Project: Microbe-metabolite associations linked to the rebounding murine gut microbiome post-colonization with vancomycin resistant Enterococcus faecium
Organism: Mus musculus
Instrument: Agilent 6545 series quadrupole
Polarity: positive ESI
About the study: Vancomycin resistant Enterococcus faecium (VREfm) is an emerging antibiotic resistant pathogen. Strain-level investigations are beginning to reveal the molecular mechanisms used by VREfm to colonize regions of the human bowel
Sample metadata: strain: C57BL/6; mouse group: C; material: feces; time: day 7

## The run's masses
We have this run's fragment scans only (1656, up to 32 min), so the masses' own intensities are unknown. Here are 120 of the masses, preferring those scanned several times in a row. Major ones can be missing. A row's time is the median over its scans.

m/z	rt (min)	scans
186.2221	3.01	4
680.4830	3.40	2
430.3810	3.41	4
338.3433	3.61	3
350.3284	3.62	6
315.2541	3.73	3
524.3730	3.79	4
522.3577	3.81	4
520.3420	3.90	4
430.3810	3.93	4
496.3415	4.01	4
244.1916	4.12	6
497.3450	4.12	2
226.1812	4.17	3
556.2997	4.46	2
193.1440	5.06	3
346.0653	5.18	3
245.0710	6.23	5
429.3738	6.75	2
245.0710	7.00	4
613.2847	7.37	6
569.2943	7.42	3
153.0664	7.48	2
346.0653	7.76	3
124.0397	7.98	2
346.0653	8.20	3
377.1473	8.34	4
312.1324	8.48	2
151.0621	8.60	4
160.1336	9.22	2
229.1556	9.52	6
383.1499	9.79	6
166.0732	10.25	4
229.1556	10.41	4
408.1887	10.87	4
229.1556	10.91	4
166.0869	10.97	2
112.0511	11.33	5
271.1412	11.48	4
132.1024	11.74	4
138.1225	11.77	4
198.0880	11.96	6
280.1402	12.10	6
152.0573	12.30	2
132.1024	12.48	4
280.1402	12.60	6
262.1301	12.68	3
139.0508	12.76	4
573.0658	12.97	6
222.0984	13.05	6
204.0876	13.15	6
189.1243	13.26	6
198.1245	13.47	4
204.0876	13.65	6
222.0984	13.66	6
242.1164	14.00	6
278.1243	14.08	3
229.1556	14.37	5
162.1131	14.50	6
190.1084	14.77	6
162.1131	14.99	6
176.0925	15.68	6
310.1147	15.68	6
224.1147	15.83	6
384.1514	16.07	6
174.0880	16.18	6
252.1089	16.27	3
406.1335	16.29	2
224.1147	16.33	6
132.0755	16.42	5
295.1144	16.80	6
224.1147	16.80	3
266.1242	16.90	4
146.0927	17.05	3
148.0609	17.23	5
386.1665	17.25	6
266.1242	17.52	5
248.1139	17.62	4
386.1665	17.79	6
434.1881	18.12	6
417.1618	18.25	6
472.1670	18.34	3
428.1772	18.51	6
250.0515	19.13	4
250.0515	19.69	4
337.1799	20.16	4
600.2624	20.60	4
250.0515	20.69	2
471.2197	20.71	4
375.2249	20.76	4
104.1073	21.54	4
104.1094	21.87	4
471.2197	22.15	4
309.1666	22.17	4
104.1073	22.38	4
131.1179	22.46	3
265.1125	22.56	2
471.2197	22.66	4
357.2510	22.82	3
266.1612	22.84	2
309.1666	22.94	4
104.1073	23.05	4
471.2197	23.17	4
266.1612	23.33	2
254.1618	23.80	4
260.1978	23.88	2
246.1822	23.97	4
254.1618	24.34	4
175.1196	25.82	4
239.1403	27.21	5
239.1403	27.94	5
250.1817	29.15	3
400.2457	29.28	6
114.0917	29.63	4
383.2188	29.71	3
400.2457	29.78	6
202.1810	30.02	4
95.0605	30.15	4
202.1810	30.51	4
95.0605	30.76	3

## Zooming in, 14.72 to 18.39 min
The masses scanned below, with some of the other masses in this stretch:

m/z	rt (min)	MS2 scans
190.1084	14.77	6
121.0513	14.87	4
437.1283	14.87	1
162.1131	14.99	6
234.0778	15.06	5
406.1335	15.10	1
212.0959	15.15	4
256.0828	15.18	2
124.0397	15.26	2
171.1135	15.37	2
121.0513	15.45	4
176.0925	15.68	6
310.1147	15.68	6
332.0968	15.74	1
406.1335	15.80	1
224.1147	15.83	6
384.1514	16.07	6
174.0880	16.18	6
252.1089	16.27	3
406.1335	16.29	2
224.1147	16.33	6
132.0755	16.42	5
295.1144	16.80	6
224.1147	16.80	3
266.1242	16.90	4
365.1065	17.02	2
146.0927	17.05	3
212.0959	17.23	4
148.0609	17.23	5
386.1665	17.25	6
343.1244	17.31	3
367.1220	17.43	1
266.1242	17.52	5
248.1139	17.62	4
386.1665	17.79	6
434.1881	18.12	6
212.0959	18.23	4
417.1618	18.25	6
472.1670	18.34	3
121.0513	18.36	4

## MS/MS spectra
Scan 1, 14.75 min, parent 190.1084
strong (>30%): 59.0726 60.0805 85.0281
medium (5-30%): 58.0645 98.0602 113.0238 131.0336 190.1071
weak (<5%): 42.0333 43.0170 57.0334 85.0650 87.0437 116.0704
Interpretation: Level 3: related to the [M]+ ion of Propionylcarnitine, CCC(=O)OC(CC(=O)O)C[N+](C)(C)C, with -C2H4 (-28.0313 Da). Ion formula C8H16NO4+. Likely change: C2H4 fewer (chain two carbons shorter). Treat the relationship as a lead only.
Peaks: 190.1071 = C8H16NO4+ (precursor); 131.0336 = C5H7O4+ (C3H9N lost); 116.0704 = C5H10NO2+ (C3H6O2 lost); 85.0281 = C4H5O2+ (C4H11NO2 lost); 60.0805 = C3H10N+ (C5H6O4 lost); 58.0645 = C3H8N+ (C5H8O4 lost); 57.0334 = C3H5O+ (C5H11NO3 lost); 42.0333 = C2H4N+ (C6H12O4 lost)

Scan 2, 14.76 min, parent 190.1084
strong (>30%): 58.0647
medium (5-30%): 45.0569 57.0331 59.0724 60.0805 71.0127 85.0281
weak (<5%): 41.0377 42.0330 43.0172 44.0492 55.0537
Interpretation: Composition C8H16NO4+; not identified further. (p = 0.99).
Peaks: 85.0281 = C4H5O2+ (C4H11NO2 lost); 71.0127 = C3H3O2+ (C5H13NO2 lost); 60.0805 = C3H10N+ (C5H6O4 lost); 58.0647 = C3H8N+ (C5H8O4 lost); 57.0331 = C3H5O+ (C5H11NO3 lost); 42.0330 = C2H4N+ (C6H12O4 lost)

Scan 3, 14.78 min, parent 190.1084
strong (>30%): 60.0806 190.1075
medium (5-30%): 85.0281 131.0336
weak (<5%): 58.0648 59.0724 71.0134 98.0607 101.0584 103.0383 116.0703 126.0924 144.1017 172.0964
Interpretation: Composition C8H16NO4+; not identified further. (p = 1.00).
Peaks: 190.1075 = C8H16NO4+ (precursor); 131.0336 = C5H7O4+ (C3H9N lost); 116.0703 = C5H10NO2+ (C3H6O2 lost); 85.0281 = C4H5O2+ (C4H11NO2 lost); 60.0806 = C3H10N+ (C5H6O4 lost); 58.0648 = C3H8N+ (C5H8O4 lost)

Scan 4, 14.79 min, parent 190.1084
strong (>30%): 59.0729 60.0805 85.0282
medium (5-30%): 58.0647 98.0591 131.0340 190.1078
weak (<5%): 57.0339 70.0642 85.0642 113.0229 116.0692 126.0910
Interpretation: Level 3: related to the [M]+ ion of Propionylcarnitine, CCC(=O)OC(CC(=O)O)C[N+](C)(C)C, with -C2H4 (-28.0313 Da). Ion formula C8H16NO4+. Likely change: C2H4 fewer (chain two carbons shorter). The scaffold is a hypothesis.
Peaks: 190.1078 = C8H16NO4+ (precursor); 131.0340 = C5H7O4+ (C3H9N lost); 85.0282 = C4H5O2+ (C4H11NO2 lost); 60.0805 = C3H10N+ (C5H6O4 lost); 58.0647 = C3H8N+ (C5H8O4 lost); 57.0339 = C3H5O+ (C5H11NO3 lost)

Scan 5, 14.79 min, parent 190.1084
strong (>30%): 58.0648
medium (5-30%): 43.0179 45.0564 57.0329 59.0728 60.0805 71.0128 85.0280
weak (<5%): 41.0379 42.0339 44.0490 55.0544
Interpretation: Composition C8H16NO4+; not identified further. (p = 0.99).
Peaks: 85.0280 = C4H5O2+ (C4H11NO2 lost); 71.0128 = C3H3O2+ (C5H13NO2 lost); 60.0805 = C3H10N+ (C5H6O4 lost); 58.0648 = C3H8N+ (C5H8O4 lost); 57.0329 = C3H5O+ (C5H11NO3 lost); 43.0179 = C2H3O+ (C6H13NO3 lost); 42.0339 = C2H4N+ (C6H12O4 lost)

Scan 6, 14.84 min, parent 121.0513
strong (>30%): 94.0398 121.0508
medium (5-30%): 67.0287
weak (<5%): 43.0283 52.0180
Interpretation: Neutral formula C5H4N4 ([M+H]+); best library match Purine, SMILES c1ncc2nc[nH]c2n1. Regioisomers cannot be ruled out by MS2.
Peaks: 121.0508 = C5H5N4+ (precursor); 94.0398 = C4H4N3+ (HCN lost); 67.0287 = C3H3N2+ (C2H2N2 lost); 52.0180 = C3H2N+ (C2H3N3 lost)

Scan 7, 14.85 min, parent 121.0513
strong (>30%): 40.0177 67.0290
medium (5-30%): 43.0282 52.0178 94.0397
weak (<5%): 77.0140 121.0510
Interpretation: [M+H]+ of Purine (C5H4N4); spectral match. c1ncc2nc[nH]c2n1.
Peaks: 121.0510 = C5H5N4+ (precursor); 94.0397 = C4H4N3+ (HCN lost); 67.0290 = C3H3N2+ (C2H2N2 lost); 52.0178 = C3H2N+ (C2H3N3 lost); 40.0177 = C2H2N+ (C3H3N3 lost)

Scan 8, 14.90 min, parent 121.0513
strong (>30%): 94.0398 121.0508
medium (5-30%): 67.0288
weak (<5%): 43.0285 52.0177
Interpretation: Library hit: Purine; C5H4N4; [M+H]+; c1ncc2nc[nH]c2n1. No standard was run, so an isomer is possible.
Peaks: 121.0508 = C5H5N4+ (precursor); 94.0398 = C4H4N3+ (HCN lost); 67.0288 = C3H3N2+ (C2H2N2 lost); 52.0177 = C3H2N+ (C2H3N3 lost)

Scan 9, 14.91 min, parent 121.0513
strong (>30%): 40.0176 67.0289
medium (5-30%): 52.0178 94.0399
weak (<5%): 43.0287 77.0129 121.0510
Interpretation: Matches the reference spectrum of Purine. Formula C5H4N4, ion [M+H]+, structure c12ncncc1nc[nH]2.
Peaks: 121.0510 = C5H5N4+ (precursor); 94.0399 = C4H4N3+ (HCN lost); 67.0289 = C3H3N2+ (C2H2N2 lost); 52.0178 = C3H2N+ (C2H3N3 lost); 40.0176 = C2H2N+ (C3H3N3 lost)

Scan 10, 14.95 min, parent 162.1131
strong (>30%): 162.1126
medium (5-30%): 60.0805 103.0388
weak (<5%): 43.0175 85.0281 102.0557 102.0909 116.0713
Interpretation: Composition C7H16NO3+; not identified further. (p = 1.00).
Peaks: 162.1126 = C7H16NO3+ (precursor); 116.0713 = C5H10NO2+ (C2H6O lost); 103.0388 = C4H7O3+ (C3H9N lost); 102.0909 = C5H12NO+ (C2H4O2 lost); 85.0281 = C4H5O2+; 60.0805 = C3H10N+ (C4H6O3 lost); 43.0175 = C2H3O+ (C5H13NO2 lost)

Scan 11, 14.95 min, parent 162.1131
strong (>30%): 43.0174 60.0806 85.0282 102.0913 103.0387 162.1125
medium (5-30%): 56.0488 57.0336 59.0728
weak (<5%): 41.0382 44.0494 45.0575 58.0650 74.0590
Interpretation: Composition C7H16NO3+; not identified further. (p = 1.00).
Peaks: 162.1125 = C7H16NO3+ (precursor); 103.0387 = C4H7O3+ (C3H9N lost); 102.0913 = C5H12NO+ (C2H4O2 lost); 85.0282 = C4H5O2+; 60.0806 = C3H10N+ (C4H6O3 lost); 57.0336 = C3H5O+ (C4H11NO2 lost); 56.0488 = C3H6N+ (C4H10O3 lost); 43.0174 = C2H3O+ (C5H13NO2 lost)

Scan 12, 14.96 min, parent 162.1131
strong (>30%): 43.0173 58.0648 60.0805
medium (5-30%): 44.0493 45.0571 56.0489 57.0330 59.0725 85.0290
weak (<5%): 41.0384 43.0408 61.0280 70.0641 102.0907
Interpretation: Composition C7H16NO3+; not identified further. (p = 1.00).
Peaks: 85.0290 = C4H5O2+; 60.0805 = C3H10N+ (C4H6O3 lost); 58.0648 = C3H8N+ (C4H8O3 lost); 57.0330 = C3H5O+ (C4H11NO2 lost); 56.0489 = C3H6N+ (C4H10O3 lost); 44.0493 = C2H6N+ (C5H10O3 lost); 43.0173 = C2H3O+ (C5H13NO2 lost)

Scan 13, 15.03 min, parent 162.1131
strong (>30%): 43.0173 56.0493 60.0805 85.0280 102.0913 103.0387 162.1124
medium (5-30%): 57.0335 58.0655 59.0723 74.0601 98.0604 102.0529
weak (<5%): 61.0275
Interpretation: Composition C7H16NO3+; not identified further. (p = 1.00). Class: Organonitrogen compounds.
Peaks: 162.1124 = C7H16NO3+ (precursor); 103.0387 = C4H7O3+ (C3H9N lost); 102.0913 = C5H12NO+ (C2H4O2 lost); 98.0604 = C5H8NO+; 85.0280 = C4H5O2+; 74.0601 = C3H8NO+ (C4H8O2 lost); 61.0275 = C2H5O2+ (C5H11NO lost); 60.0805 = C3H10N+ (C4H6O3 lost); 58.0655 = C3H8N+ (C4H8O3 lost); 57.0335 = C3H5O+ (C4H11NO2 lost); 56.0493 = C3H6N+ (C4H10O3 lost); 43.0173 = C2H3O+ (C5H13NO2 lost)

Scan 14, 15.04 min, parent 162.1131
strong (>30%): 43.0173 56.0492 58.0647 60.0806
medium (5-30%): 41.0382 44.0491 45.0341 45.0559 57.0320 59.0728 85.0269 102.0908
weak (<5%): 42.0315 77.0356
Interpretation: Composition C7H16NO3+; not identified further. (p = 1.00).
Peaks: 102.0908 = C5H12NO+ (C2H4O2 lost); 60.0806 = C3H10N+ (C4H6O3 lost); 58.0647 = C3H8N+ (C4H8O3 lost); 56.0492 = C3H6N+ (C4H10O3 lost); 45.0341 = C2H5O+ (C5H11NO2 lost); 44.0491 = C2H6N+ (C5H10O3 lost); 43.0173 = C2H3O+ (C5H13NO2 lost); 41.0382 = C3H5+ (C4H11NO3 lost)

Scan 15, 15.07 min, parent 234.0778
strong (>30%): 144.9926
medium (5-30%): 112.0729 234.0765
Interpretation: Likely formula C7H17NO4S ([M+Na]+, ion C7H17NNaO4S+). (p = 0.98). Class: Organic sulfonic acids and derivatives.
Peaks: 234.0765 = C7H17NNaO4S+ (precursor); 144.9926 = C3H6NaO3S+ (C4H11NO lost); 112.0729 = C4H11NNaO+ (C3H6O3S lost)
Ranked candidates for C7H17NO4S [M+Na]+: C[N+](C)(CCO)CCCS(=O)(=O)[O-], p=0.23; CCN(CCO)CCCS(=O)(=O)O (in silico), p=0.04; other, p=0.73

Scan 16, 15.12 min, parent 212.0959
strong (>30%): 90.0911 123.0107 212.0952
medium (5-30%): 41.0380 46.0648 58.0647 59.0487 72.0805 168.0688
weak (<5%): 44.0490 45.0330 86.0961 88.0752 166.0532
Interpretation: Composition C7H18NO4S+; not identified further. (p = 1.00).
Peaks: 212.0952 = C7H18NO4S+ (precursor); 168.0688 = C5H14NO3S+ (C2H4O lost); 123.0107 = C3H7O3S+ (C4H11NO lost); 90.0911 = C4H12NO+ (C3H6O3S lost); 88.0752 = C4H10NO+ (C3H8O3S lost); 72.0805 = C4H10N+ (C3H8O4S lost); 59.0487 = C3H7O+ (C4H11NO3S lost); 58.0647 = C3H8N+ (C4H10O4S lost); 46.0648 = C2H8N+ (C5H10O4S lost); 45.0330 = C2H5O+ (C5H13NO3S lost); 41.0380 = C3H5+

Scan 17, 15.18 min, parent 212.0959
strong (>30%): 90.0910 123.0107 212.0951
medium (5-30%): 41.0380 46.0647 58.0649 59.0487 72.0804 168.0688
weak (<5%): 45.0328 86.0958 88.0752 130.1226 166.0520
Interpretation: Composition C7H18NO4S+; not identified further. (p = 1.00).
Peaks: 212.0951 = C7H18NO4S+ (precursor); 168.0688 = C5H14NO3S+ (C2H4O lost); 123.0107 = C3H7O3S+ (C4H11NO lost); 90.0910 = C4H12NO+ (C3H6O3S lost); 88.0752 = C4H10NO+ (C3H8O3S lost); 72.0804 = C4H10N+ (C3H8O4S lost); 59.0487 = C3H7O+ (C4H11NO3S lost); 58.0649 = C3H8N+ (C4H10O4S lost); 46.0647 = C2H8N+ (C5H10O4S lost); 45.0328 = C2H5O+ (C5H13NO3S lost); 41.0380 = C3H5+

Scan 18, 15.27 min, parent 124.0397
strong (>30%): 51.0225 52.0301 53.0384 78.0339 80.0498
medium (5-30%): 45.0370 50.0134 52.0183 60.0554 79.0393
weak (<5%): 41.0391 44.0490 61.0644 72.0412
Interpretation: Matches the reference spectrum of nicotinic acid. Formula C6H5NO2, ion [M+H]+, structure O=C(O)c1cccnc1. The isomer Isonicotinic acid (O=C(O)c1ccncc1) fits about as well.
Peaks: 80.0498 = C5H6N+ (CO2 lost); 78.0339 = C5H4N+ (CH2O2 lost); 53.0384 = C4H5+ (C2HNO2 lost); 52.0183 = C3H2N+ (C3H4O2 lost); 51.0225 = C4H3+ (C2H3NO2 lost)

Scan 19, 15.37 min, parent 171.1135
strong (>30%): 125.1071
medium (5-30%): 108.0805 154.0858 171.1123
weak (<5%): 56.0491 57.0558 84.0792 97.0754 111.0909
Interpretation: Composition C8H15N2O2+; not identified further. (p = 1.00). Class: Carboxylic acids and derivatives.
Peaks: 171.1123 = C8H15N2O2+ (precursor); 154.0858 = C8H12NO2+ (NH3 lost); 125.1071 = C7H13N2+ (CH2O2 lost); 108.0805 = C7H10N+ (CH5NO2 lost); 56.0491 = C3H6N+ (C5H9NO2 lost)

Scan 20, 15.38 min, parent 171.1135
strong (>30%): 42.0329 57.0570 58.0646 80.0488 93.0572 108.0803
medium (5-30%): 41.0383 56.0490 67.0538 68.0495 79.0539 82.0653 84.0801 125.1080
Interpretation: Likely formula C8H14N2O2 ([M+H]+, ion C8H15N2O2+). (p = 0.94).
Peaks: 125.1080 = C7H13N2+ (CH2O2 lost); 108.0803 = C7H10N+ (CH5NO2 lost); 93.0572 = C6H7N+•; 84.0801 = C5H10N+ (C3H5NO2 lost); 82.0653 = C5H8N+ (C3H7NO2 lost); 80.0488 = C5H6N+ (C3H9NO2 lost); 79.0539 = C6H7+ (C2H8N2O2 lost); 68.0495 = C4H6N+ (C4H9NO2 lost); 67.0538 = C5H7+ (C3H8N2O2 lost); 58.0646 = C3H8N+ (C5H7NO2 lost); 56.0490 = C3H6N+ (C5H9NO2 lost); 42.0329 = C2H4N+ (C6H11NO2 lost); 41.0383 = C3H5+ (C5H10N2O2 lost)

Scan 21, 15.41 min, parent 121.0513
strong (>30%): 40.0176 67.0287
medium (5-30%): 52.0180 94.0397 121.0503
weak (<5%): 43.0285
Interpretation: [M+H]+, C5H4N4, c1ncc2nc[nH]c2n1, Purine [level 2].
Peaks: 121.0503 = C5H5N4+ (precursor); 94.0397 = C4H4N3+ (HCN lost); 67.0287 = C3H3N2+ (C2H2N2 lost); 52.0180 = C3H2N+ (C2H3N3 lost); 40.0176 = C2H2N+ (C3H3N3 lost)

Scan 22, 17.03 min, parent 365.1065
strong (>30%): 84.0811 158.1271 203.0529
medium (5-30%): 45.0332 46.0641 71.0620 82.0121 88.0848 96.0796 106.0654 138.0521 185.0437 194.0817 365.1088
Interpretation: Neutral losses: C6H10O5 to 203.0529. Small ions: 106.0654 C7H8N+, 84.0811 C5H10N+, 45.0332 C2H5O+. No formula scored well. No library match.

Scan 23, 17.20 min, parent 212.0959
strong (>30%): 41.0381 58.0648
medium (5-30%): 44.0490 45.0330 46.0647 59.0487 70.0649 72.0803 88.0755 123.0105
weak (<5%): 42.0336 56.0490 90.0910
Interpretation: [M]+ of C7H18NO4S, probably C[N+](C)(CCO)CCCS(=O)(=O)[O-]. (p = 0.81).
Peaks: 123.0105 = C3H7O3S+ (C4H11NO lost); 88.0755 = C4H10NO+ (C3H8O3S lost); 72.0803 = C4H10N+ (C3H8O4S lost); 70.0649 = C4H8N+; 59.0487 = C3H7O+ (C4H11NO3S lost); 58.0648 = C3H8N+ dimethyliminium; 46.0647 = C2H8N+ (C5H10O4S lost); 45.0330 = C2H5O+ (C5H13NO3S lost); 44.0490 = C2H6N+ (C5H12O4S lost); 41.0381 = C3H5+
Ranked candidates for C7H17NO4S [M]+: C[N+](C)(CCO)CCCS(=O)(=O)[O-], p=0.81; other, p=0.19

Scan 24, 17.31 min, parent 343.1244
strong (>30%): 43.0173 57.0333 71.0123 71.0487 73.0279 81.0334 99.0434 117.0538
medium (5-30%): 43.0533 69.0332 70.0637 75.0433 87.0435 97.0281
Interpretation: Small ions: 117.0538 C5H9O3+, 97.0281 C5H5O2+, 87.0435 C4H7O2+, 81.0334 C5H5O+, 75.0433 C3H7O2+, 73.0279 C3H5O2+, 71.0123 C3H3O2+, 69.0332 C4H5O+, 57.0333 C3H5O+, 43.0173 C2H3O+. No formula scored well. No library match.

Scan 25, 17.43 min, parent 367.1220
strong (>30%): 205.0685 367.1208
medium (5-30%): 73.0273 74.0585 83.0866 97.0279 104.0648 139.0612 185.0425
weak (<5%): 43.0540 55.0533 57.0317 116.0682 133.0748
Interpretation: [M+Na]+ of C12H24O11; a weak lead is maltitol, OCC(O)C(O)C(OC1OC(CO)C(O)C(O)C1O)C(O)CO or something close to it. A better scan would help confirm this. (p = 0.54).
Peaks: 367.1208 = C12H24NaO11+ (precursor); 205.0685 = C6H14NaO6+ (C6H10O5 lost); 185.0425 = C6H10NaO5+ (C6H14O6 lost); 97.0279 = C5H5O2+; 73.0273 = C3H5O2+; 55.0533 = C4H7+; 43.0540 = C3H7+

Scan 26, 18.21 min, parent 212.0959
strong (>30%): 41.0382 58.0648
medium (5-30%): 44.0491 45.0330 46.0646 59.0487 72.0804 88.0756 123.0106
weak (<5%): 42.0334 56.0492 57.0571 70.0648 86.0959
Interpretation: [M]+ of C7H18NO4S, probably C[N+](C)(CCO)CCCS(=O)(=O)[O-]. (p = 0.81).
Peaks: 123.0106 = C3H7O3S+ (C4H11NO lost); 88.0756 = C4H10NO+ (C3H8O3S lost); 72.0804 = C4H10N+ (C3H8O4S lost); 70.0648 = C4H8N+; 59.0487 = C3H7O+ (C4H11NO3S lost); 58.0648 = C3H8N+ dimethyliminium; 46.0646 = C2H8N+ (C5H10O4S lost); 45.0330 = C2H5O+ (C5H13NO3S lost); 44.0491 = C2H6N+ (C5H12O4S lost); 41.0382 = C3H5+
Ranked candidates for C7H17NO4S [M]+: C[N+](C)(CCO)CCCS(=O)(=O)[O-], p=0.81; other, p=0.19

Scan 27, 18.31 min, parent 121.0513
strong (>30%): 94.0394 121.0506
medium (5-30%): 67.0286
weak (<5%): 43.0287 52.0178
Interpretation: [M+H]+ of C5H4N4, probably Purine, c1ncc2nc[nH]c2n1. (p = 0.86).
Peaks: 121.0506 = C5H5N4+ (precursor); 94.0394 = C4H4N3+ (HCN lost); 67.0286 = C3H3N2+ (C2H2N2 lost); 52.0178 = C3H2N+ (C2H3N3 lost)
Ranked candidates for C5H4N4 [M+H]+: Purine, c1ncc2nc[nH]c2n1, p=0.86; other, p=0.14

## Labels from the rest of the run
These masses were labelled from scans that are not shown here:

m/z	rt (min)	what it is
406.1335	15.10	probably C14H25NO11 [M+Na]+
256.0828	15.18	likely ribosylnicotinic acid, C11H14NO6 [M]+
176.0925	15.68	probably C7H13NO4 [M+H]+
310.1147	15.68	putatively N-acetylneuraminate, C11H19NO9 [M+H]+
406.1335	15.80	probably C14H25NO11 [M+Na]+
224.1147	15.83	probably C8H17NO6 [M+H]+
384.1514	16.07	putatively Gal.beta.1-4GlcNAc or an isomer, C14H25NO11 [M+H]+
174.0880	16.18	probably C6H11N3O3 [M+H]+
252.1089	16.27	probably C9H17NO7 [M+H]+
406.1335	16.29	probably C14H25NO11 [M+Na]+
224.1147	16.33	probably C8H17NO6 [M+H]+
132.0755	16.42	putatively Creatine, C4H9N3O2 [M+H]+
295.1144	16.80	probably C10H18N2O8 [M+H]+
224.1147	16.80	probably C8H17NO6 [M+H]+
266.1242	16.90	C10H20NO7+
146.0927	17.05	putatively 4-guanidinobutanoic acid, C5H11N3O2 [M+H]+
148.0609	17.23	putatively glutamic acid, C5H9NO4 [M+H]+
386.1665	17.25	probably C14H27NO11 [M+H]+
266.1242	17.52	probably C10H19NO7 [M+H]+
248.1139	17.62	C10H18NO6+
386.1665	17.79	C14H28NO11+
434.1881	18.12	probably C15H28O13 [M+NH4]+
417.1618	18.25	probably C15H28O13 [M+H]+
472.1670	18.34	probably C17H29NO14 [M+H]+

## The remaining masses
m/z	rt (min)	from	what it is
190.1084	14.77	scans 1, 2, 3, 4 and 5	C8H16NO4+
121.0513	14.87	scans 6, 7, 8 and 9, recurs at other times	putatively Purine, C5H4N4 [M+H]+ (perhaps background, or a peak's tail)
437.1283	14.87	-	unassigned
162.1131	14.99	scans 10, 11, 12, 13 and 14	C7H16NO3+
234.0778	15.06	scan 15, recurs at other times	probably C7H17NO4S [M+Na]+ (perhaps background, or a peak's tail)
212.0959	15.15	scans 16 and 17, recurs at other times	C7H18NO4S+ (perhaps background, or a peak's tail)
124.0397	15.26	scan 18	putatively nicotinic acid or an isomer, C6H5NO2 [M+H]+
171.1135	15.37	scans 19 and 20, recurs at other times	probably C8H14N2O2 [M+H]+ (perhaps background, or a peak's tail)
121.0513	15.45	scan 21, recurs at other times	putatively Purine, C5H4N4 [M+H]+ (perhaps background, or a peak's tail)
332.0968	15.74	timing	probably [M+Na]+ of the molecule that gives 310.1147 (putatively N-acetylneuraminate)
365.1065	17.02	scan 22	unassigned
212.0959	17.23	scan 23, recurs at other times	likely C[N+](C)(CCO)CCCS(=O)(=O)[O-], C7H18NO4S [M]+, usually a lab contaminant (perhaps background, or a peak's tail)
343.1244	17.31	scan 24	unassigned
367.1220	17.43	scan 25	tentatively maltitol or an isomer, C12H24O11 [M+Na]+
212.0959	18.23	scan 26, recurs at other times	likely C[N+](C)(CCO)CCCS(=O)(=O)[O-], C7H18NO4S [M]+, usually a lab contaminant (perhaps background, or a peak's tail)
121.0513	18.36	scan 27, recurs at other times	likely Purine, C5H4N4 [M+H]+ (perhaps background, or a peak's tail)

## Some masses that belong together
- At 15.68 min, 2 masses probably come from one molecule, putatively N-acetylneuraminate (C11H19NO9): 310.1147 [M+H]+ and 332.0968 [M+Na]+.